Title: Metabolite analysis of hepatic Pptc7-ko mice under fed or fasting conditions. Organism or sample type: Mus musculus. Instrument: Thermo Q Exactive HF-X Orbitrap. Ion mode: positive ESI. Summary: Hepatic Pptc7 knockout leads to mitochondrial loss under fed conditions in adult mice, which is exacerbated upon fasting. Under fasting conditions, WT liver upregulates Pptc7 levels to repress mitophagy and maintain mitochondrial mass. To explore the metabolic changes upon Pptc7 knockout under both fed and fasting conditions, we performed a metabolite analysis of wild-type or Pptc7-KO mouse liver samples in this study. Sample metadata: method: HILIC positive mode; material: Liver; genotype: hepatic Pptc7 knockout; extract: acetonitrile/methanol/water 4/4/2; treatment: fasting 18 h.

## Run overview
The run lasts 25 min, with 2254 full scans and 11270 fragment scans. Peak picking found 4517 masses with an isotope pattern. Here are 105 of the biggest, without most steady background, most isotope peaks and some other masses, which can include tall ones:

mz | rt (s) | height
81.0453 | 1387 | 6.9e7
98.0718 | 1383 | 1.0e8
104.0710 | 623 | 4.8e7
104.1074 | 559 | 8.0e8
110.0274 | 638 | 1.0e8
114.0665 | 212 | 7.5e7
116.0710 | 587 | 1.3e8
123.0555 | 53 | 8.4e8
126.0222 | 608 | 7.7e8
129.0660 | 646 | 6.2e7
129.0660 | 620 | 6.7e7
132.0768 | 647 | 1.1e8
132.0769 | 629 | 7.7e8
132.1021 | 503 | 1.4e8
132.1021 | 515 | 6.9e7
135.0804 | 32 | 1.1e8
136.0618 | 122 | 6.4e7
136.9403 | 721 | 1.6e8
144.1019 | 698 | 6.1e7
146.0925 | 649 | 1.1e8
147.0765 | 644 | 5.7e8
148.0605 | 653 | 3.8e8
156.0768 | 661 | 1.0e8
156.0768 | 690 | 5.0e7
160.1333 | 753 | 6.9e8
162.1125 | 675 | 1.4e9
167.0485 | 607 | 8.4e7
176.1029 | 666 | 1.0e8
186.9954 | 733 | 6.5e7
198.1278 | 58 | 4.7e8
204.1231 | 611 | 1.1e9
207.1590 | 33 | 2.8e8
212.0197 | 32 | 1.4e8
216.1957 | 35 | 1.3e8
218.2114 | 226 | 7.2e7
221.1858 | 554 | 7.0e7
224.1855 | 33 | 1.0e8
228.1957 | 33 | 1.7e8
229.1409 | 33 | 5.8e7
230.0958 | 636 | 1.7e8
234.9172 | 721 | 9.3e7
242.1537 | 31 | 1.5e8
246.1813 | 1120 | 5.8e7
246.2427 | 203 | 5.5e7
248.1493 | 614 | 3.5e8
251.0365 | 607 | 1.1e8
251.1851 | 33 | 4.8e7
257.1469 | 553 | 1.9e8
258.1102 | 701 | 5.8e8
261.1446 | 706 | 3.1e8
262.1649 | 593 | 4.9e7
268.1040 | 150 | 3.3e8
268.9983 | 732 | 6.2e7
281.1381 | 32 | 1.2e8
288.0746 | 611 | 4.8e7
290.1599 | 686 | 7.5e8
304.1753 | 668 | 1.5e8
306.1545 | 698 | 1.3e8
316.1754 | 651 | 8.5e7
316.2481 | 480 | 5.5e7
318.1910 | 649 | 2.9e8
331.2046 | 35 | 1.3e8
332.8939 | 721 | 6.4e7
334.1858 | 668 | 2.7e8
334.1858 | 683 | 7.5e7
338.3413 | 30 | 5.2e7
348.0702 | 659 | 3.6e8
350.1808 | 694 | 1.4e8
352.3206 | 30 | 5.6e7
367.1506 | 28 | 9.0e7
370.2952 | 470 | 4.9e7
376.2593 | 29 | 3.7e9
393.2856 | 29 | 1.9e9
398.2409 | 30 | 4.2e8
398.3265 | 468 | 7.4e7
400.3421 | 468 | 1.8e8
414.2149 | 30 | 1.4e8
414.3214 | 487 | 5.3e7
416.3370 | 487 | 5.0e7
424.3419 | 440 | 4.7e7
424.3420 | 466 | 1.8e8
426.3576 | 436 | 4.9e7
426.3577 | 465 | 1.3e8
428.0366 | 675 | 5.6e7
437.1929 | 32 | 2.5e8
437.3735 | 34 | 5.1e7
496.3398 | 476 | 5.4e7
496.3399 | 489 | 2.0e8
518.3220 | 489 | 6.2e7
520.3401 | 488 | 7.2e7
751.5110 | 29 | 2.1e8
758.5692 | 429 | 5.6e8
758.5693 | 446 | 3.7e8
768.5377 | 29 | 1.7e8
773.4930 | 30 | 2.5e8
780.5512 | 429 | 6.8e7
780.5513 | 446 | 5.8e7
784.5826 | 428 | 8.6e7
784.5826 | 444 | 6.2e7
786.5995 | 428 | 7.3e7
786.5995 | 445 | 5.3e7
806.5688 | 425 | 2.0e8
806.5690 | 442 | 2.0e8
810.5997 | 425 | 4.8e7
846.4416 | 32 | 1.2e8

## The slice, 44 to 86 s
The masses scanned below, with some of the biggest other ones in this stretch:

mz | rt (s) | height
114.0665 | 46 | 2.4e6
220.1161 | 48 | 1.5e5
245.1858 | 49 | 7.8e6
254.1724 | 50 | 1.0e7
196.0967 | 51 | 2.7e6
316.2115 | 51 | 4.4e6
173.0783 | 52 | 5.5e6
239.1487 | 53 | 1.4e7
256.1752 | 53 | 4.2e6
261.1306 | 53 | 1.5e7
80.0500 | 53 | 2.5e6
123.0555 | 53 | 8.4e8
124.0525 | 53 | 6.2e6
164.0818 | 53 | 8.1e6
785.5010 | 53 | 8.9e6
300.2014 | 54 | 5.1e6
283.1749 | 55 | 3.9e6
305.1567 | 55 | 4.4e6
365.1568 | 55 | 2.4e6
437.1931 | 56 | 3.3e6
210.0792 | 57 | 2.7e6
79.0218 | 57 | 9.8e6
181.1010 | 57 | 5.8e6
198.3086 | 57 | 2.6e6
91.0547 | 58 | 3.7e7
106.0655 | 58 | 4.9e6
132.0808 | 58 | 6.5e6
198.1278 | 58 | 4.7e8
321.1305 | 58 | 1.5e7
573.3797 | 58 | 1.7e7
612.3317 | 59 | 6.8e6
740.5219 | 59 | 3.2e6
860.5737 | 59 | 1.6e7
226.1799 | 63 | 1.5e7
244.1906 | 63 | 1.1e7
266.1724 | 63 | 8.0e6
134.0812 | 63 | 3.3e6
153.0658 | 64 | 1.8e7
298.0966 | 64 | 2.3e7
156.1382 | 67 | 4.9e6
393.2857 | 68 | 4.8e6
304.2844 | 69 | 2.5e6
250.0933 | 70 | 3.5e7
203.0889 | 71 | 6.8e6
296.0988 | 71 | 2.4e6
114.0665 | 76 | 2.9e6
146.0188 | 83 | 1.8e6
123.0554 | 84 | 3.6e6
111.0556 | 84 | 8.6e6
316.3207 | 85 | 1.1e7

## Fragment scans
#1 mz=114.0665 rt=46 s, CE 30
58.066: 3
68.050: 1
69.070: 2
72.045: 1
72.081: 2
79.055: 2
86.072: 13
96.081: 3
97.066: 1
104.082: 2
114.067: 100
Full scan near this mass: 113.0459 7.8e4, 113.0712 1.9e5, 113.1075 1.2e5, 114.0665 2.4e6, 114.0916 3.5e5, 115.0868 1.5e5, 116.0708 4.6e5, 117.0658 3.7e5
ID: Tentatively Creatinine, CN1CC(=O)NC1=N or a related isomer (C4H7N3O, [M+H]+). Likely class: Carboxylic acids and derivatives.
Possible structures (probability):
  Creatinine, CN1CC(=O)NC1=N as [M+H]+ (26%)
  Creatine, CN(CC(=O)O)C(=N)N as [M+H-H2O]+ (7%)
  not listed (67%)
Assigned peaks:
  114.067 = C4H8N3O+ precursor
  86.072 = C3H8N3+ loss of CO
  72.045 = C3H6NO+ loss of CH2N2
  58.066 = C3H8N+ loss of CN2O

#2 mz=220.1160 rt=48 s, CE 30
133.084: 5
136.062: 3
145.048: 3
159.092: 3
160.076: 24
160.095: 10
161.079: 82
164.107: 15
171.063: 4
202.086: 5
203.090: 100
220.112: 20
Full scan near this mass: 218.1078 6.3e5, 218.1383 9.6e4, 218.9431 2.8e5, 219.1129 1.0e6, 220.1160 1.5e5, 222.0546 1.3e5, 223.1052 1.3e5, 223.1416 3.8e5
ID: Mass differences fit NH3 to 203.090, C2H4O2 to 160.095.

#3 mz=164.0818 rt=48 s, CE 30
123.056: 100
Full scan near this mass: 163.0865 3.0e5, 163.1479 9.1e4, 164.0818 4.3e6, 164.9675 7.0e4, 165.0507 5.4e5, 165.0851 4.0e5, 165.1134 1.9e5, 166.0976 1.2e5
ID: The ion is C8H10N3O+. This scan alone may not settle the call.
Assigned peaks:
  123.056 = C6H7N2O+ loss of C2H3N

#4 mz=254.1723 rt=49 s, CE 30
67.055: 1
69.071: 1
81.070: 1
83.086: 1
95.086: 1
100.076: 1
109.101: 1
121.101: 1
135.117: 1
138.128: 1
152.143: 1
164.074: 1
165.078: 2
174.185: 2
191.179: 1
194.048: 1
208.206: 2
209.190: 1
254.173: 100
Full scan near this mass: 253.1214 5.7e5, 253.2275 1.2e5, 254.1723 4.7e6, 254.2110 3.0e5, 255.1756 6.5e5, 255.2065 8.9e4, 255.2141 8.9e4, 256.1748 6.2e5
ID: Low-mass fragments fit 100.076 C5H10NO+, 83.086 C6H11+, 69.071 C5H9+.

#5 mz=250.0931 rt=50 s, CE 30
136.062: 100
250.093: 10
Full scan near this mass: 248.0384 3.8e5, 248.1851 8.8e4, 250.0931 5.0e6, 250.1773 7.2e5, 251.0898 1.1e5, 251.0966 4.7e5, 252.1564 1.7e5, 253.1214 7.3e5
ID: The ion is C10H12N5O3+. This scan alone may not settle the call.
Assigned peaks:
  250.093 = C10H12N5O3+ precursor
  136.062 = C5H6N5+ loss of C5H6O3

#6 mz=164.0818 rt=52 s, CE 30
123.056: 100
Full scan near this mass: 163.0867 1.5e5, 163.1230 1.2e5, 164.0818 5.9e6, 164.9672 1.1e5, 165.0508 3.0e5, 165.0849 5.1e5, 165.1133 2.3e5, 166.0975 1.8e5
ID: The ion is C8H10N3O+. This scan alone may not settle the call.
Assigned peaks:
  123.056 = C6H7N2O+ loss of C2H3N

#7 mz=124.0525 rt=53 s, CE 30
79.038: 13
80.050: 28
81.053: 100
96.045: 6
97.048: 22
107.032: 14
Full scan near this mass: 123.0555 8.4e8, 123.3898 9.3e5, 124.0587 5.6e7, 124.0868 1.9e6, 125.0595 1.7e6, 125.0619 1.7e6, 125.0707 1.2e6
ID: Low-mass fragments fit 96.045 C5H6NO+, 80.050 C5H6N+. The spectrum may be mixed.

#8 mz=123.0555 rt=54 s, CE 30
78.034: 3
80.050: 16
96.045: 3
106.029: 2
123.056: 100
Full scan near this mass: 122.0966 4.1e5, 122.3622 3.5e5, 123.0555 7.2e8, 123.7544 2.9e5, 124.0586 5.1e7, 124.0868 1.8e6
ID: [M+H]+ of C6H6N2O; probably Nicotinamide, NC(=O)c1cccnc1 or a near isomer.
Possible structures for C6H6N2O [M+H]+ (probability):
  Nicotinamide, NC(=O)c1cccnc1 (45%)
  not listed (55%)
Assigned peaks:
  123.056 = C6H7N2O+ precursor
  106.029 = C6H4NO+ loss of NH3
  96.045 = C5H6NO+ loss of HCN
  80.050 = C5H6N+ loss of HNCO
  78.034 = C5H4N+ loss of CH3NO

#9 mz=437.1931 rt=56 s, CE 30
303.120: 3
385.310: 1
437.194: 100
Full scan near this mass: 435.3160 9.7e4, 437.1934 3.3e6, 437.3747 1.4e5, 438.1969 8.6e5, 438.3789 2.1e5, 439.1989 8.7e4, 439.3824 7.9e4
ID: Tentative composition C24H30NaO6+. This scan alone may not settle the call.
Assigned peaks:
  437.194 = C24H30NaO6+ precursor
  303.120 = C15H20NaO5+ loss of C9H10O

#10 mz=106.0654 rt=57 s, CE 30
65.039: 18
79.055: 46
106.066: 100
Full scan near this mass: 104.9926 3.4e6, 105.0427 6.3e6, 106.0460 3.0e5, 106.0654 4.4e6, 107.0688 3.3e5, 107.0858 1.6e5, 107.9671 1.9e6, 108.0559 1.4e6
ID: Tentative composition C7H8N+.
Assigned peaks:
  106.066 = C7H8N+ precursor
  79.055 = C6H7+ loss of HCN
  65.039 = C5H5+ loss of C2H3N

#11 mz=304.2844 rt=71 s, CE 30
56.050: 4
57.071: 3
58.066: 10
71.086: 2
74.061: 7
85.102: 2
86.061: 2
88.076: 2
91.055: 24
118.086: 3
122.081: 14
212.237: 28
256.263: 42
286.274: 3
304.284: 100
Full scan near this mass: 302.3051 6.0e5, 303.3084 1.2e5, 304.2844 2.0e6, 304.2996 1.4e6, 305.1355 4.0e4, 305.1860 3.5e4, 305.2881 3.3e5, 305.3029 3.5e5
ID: Tentatively N,N-bis(2-hydroxyethyl)tridecan-1-amine oxide, CCCCCCCCCCCCC[N+]([O-])(CCO)CCO or a related isomer (C17H37NO3, [M+H]+). Likely class: Organonitrogen compounds.
Possible structures for C17H37NO3 [M+H]+ (probability):
  N,N-bis(2-hydroxyethyl)tridecan-1-amine oxide, CCCCCCCCCCCCC[N+]([O-])(CCO)CCO (48%)
  not listed (52%)
Assigned peaks:
  304.284 = C17H38NO3+ precursor
  256.263 = C16H34NO+ loss of CH4O2
  212.237 = C14H30N+ loss of C3H8O3
  122.081 = C4H12NO3+ loss of C13H26
  118.086 = C5H12NO2+ loss of C12H26O
  91.055 = C7H7+
  88.076 = C4H10NO+
  74.061 = C3H8NO+
  71.086 = C5H11+
  58.066 = C3H8N+
  57.071 = C4H9+
  56.050 = C3H6N+

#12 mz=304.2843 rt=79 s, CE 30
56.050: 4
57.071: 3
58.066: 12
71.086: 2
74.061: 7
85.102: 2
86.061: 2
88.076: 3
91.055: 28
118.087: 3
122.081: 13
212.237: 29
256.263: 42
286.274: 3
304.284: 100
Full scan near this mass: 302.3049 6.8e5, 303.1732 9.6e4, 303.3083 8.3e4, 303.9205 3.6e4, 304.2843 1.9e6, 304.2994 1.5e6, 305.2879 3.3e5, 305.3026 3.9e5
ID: Tentatively N,N-bis(2-hydroxyethyl)tridecan-1-amine oxide, CCCCCCCCCCCCC[N+]([O-])(CCO)CCO or a related isomer (C17H37NO3, [M+H]+).
Possible structures for C17H37NO3 [M+H]+ (probability):
  N,N-bis(2-hydroxyethyl)tridecan-1-amine oxide, CCCCCCCCCCCCC[N+]([O-])(CCO)CCO (48%)
  not listed (52%)
Assigned peaks:
  304.284 = C17H38NO3+ precursor
  256.263 = C16H34NO+ loss of CH4O2
  212.237 = C14H30N+ loss of C3H8O3
  122.081 = C4H12NO3+ loss of C13H26
  118.087 = C5H12NO2+ loss of C12H26O
  91.055 = C7H7+
  88.076 = C4H10NO+
  74.061 = C3H8NO+
  71.086 = C5H11+
  58.066 = C3H8N+
  57.071 = C4H9+
  56.050 = C3H6N+

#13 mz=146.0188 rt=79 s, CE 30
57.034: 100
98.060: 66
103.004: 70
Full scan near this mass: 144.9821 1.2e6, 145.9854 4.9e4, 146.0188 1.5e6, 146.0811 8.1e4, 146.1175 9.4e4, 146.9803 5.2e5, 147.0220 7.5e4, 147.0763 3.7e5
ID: Likely inorganic or metal-containing ion. This scan alone may not settle the call.

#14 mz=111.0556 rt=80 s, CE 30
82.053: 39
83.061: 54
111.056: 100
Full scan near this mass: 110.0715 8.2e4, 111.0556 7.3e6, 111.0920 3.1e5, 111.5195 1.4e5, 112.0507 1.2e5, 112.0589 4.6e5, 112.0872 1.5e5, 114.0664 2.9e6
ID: [M+H]+ of C5H6N2O; best candidate, uncertain: Imidazole-4-acetaldehyde, O=CCc1c[nH]cn1.
Possible structures for C5H6N2O [M+H]+ (probability):
  Imidazole-4-acetaldehyde, O=CCc1c[nH]cn1 (59%)
  not listed (41%)
Assigned peaks:
  111.056 = C5H7N2O+ precursor
  83.061 = C4H7N2+ loss of CO

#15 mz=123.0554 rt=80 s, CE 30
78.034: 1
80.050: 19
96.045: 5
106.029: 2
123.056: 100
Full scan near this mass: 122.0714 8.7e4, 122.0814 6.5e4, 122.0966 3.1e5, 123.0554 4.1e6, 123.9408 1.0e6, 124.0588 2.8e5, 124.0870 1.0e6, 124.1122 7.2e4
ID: [M+H]+ of C6H6N2O; probably Nicotinamide, NC(=O)c1cccnc1 or a near isomer.
Possible structures for C6H6N2O [M+H]+ (probability):
  Nicotinamide, NC(=O)c1cccnc1 (45%)
  not listed (55%)
Assigned peaks:
  123.056 = C6H7N2O+ precursor
  106.029 = C6H4NO+ loss of NH3
  96.045 = C5H6NO+ loss of HCN
  80.050 = C5H6N+ loss of HNCO
  78.034 = C5H4N+ loss of CH3NO

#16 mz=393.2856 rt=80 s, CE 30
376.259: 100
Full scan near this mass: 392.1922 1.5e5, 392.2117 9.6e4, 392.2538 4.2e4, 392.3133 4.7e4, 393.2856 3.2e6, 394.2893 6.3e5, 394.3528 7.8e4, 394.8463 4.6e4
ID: Tentative composition C21H37N4O3+.

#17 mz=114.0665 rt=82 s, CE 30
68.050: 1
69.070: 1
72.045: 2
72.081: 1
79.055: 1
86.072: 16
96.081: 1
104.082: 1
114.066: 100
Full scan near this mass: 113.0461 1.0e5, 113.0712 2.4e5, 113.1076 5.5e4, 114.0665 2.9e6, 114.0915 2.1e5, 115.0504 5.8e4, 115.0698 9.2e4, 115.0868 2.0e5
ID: Tentatively Creatinine, CN1CC(=O)NC1=N or a related isomer (C4H7N3O, [M+H]+). Likely class: Carboxylic acids and derivatives.
Possible structures (probability):
  Creatinine, CN1CC(=O)NC1=N as [M+H]+ (27%)
  Creatine, CN(CC(=O)O)C(=N)N as [M+H-H2O]+ (7%)
  not listed (66%)
Assigned peaks:
  114.066 = C4H8N3O+ precursor
  86.072 = C3H8N3+ loss of CO
  72.045 = C3H6NO+ loss of CH2N2

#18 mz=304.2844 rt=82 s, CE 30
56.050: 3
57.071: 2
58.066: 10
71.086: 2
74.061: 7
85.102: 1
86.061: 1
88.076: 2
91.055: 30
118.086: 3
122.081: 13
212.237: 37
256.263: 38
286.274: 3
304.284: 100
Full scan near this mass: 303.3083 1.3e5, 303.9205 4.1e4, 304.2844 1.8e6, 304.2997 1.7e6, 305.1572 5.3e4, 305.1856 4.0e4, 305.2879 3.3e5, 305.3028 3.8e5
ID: The ion is C17H38NO3+.
Assigned peaks:
  304.284 = C17H38NO3+ precursor
  212.237 = C14H30N+ loss of C3H8O3
  122.081 = C4H12NO3+ loss of C13H26
  118.086 = C5H12NO2+ loss of C12H26O
  91.055 = C7H7+
  88.076 = C4H10NO+
  74.061 = C3H8NO+
  71.086 = C5H11+
  58.066 = C3H8N+
  57.071 = C4H9+
  56.050 = C3H6N+

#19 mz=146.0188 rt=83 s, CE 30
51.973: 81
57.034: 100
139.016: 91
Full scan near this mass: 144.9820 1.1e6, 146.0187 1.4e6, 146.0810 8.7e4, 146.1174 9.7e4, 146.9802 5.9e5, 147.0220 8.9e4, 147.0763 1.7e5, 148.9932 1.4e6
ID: Likely inorganic or metal-containing ion. This scan alone may not settle the call.

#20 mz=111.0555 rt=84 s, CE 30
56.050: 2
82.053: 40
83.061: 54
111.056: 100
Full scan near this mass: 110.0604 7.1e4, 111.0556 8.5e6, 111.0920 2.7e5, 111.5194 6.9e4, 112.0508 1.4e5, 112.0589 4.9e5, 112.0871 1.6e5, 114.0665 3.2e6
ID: [M+H]+ of C5H6N2O; best candidate, uncertain: Imidazole-4-acetaldehyde, O=CCc1c[nH]cn1.
Possible structures for C5H6N2O [M+H]+ (probability):
  Imidazole-4-acetaldehyde, O=CCc1c[nH]cn1 (59%)
  not listed (41%)
Assigned peaks:
  111.056 = C5H7N2O+ precursor
  83.061 = C4H7N2+ loss of CO

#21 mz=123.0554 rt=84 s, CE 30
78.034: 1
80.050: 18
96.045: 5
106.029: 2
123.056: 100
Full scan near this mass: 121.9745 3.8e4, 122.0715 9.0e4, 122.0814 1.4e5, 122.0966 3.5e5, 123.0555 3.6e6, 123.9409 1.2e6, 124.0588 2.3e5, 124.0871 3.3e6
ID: [M+H]+ of C6H6N2O; probably Nicotinamide, NC(=O)c1cccnc1 or a near isomer. Likely class: Pyridines and derivatives.
Possible structures for C6H6N2O [M+H]+ (probability):
  Nicotinamide, NC(=O)c1cccnc1 (45%)
  not listed (55%)
Assigned peaks:
  123.056 = C6H7N2O+ precursor
  106.029 = C6H4NO+ loss of NH3
  96.045 = C5H6NO+ loss of HCN
  80.050 = C5H6N+ loss of HNCO
  78.034 = C5H4N+ loss of CH3NO

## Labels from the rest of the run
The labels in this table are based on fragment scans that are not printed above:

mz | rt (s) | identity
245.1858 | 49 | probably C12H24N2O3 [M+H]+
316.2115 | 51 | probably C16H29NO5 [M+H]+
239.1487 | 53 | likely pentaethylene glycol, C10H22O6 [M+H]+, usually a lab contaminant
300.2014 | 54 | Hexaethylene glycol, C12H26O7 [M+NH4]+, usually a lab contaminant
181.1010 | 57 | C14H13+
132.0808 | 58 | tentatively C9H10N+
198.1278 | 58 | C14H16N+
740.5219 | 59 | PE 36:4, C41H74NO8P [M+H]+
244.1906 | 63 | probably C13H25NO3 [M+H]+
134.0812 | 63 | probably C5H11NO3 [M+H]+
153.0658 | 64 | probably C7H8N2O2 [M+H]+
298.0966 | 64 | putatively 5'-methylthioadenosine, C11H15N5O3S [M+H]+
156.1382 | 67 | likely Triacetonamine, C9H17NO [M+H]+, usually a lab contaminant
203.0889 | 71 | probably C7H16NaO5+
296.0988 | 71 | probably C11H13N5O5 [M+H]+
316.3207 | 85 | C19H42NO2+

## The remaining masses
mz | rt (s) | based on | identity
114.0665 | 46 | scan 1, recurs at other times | tentatively Creatinine or an isomer, C4H7N3O [M+H]+ (perhaps background, or a peak's tail)
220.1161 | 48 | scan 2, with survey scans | probably an isotope peak of 219.1129
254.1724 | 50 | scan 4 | unknown
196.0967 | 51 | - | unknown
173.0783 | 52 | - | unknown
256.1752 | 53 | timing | probably [M+NH4]+ of the molecule that gives 239.1487 (likely pentaethylene glycol), usually a lab contaminant
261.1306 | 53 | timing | probably [M+Na]+ of the molecule that gives 239.1487 (likely pentaethylene glycol), usually a lab contaminant
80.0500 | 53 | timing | probably an in-source fragment of the molecule that gives 123.0555 (likely Nicotinamide or an isomer)
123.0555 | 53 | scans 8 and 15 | likely Nicotinamide or an isomer, C6H6N2O [M+H]+
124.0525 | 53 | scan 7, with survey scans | probably an isotope peak of 123.0555
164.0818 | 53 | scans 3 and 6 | probably C8H10N3O+
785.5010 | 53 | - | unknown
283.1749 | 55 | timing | probably [M+H]+ of the molecule that gives 300.2014 (Hexaethylene glycol), usually a lab contaminant
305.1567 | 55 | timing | probably [M+Na]+ of the molecule that gives 300.2014 (Hexaethylene glycol), usually a lab contaminant
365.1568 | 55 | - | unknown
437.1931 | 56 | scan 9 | tentatively C24H30NaO6+
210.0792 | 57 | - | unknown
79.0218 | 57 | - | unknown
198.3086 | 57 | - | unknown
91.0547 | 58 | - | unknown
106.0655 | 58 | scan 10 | tentatively C7H8N+
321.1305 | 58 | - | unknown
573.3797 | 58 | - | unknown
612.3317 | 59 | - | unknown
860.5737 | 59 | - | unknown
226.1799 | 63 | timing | probably [M+H-H2O]+ of the molecule that gives 244.1906 (C13H25NO3)
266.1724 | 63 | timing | probably [M+Na]+ of the molecule that gives 244.1906 (C13H25NO3)
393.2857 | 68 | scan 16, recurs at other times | tentatively C21H37N4O3+ (perhaps background, or a peak's tail)
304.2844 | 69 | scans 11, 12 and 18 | tentatively N,N-bis(2-hydroxyethyl)tridecan-1-amine oxide or an isomer, C17H37NO3 [M+H]+, usually a lab contaminant
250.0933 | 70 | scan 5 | probably C10H12N5O3+
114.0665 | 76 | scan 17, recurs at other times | tentatively Creatinine or an isomer, C4H7N3O [M+H]+ (perhaps background, or a peak's tail)
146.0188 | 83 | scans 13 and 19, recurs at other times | probably an inorganic or metal-containing ion (perhaps background, or a peak's tail)
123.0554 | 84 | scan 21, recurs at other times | likely Nicotinamide or an isomer, C6H6N2O [M+H]+ (perhaps background, or a peak's tail)
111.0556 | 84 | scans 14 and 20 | tentatively Imidazole-4-acetaldehyde, C5H6N2O [M+H]+

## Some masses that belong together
- At 53 s, 3 masses probably come from one molecule, likely pentaethylene glycol (C10H22O6), usually a lab contaminant: 239.1487 [M+H]+, 261.1306 [M+Na]+ and 256.1752 [M+NH4]+.
- At 53 s, 2 masses probably come from one molecule, likely Nicotinamide or an isomer (C6H6N2O): 123.0555 [M+H]+ and 80.0500 fragment.
- At 54 s, 3 masses probably come from one molecule, Hexaethylene glycol (C12H26O7), usually a lab contaminant: 300.2014 [M+NH4]+, 283.1749 [M+H]+ and 305.1567 [M+Na]+.
- At 63 s, 3 masses probably come from one molecule, C13H25NO3: 244.1906 [M+H]+, 266.1724 [M+Na]+ and 226.1799 [M+H-H2O]+.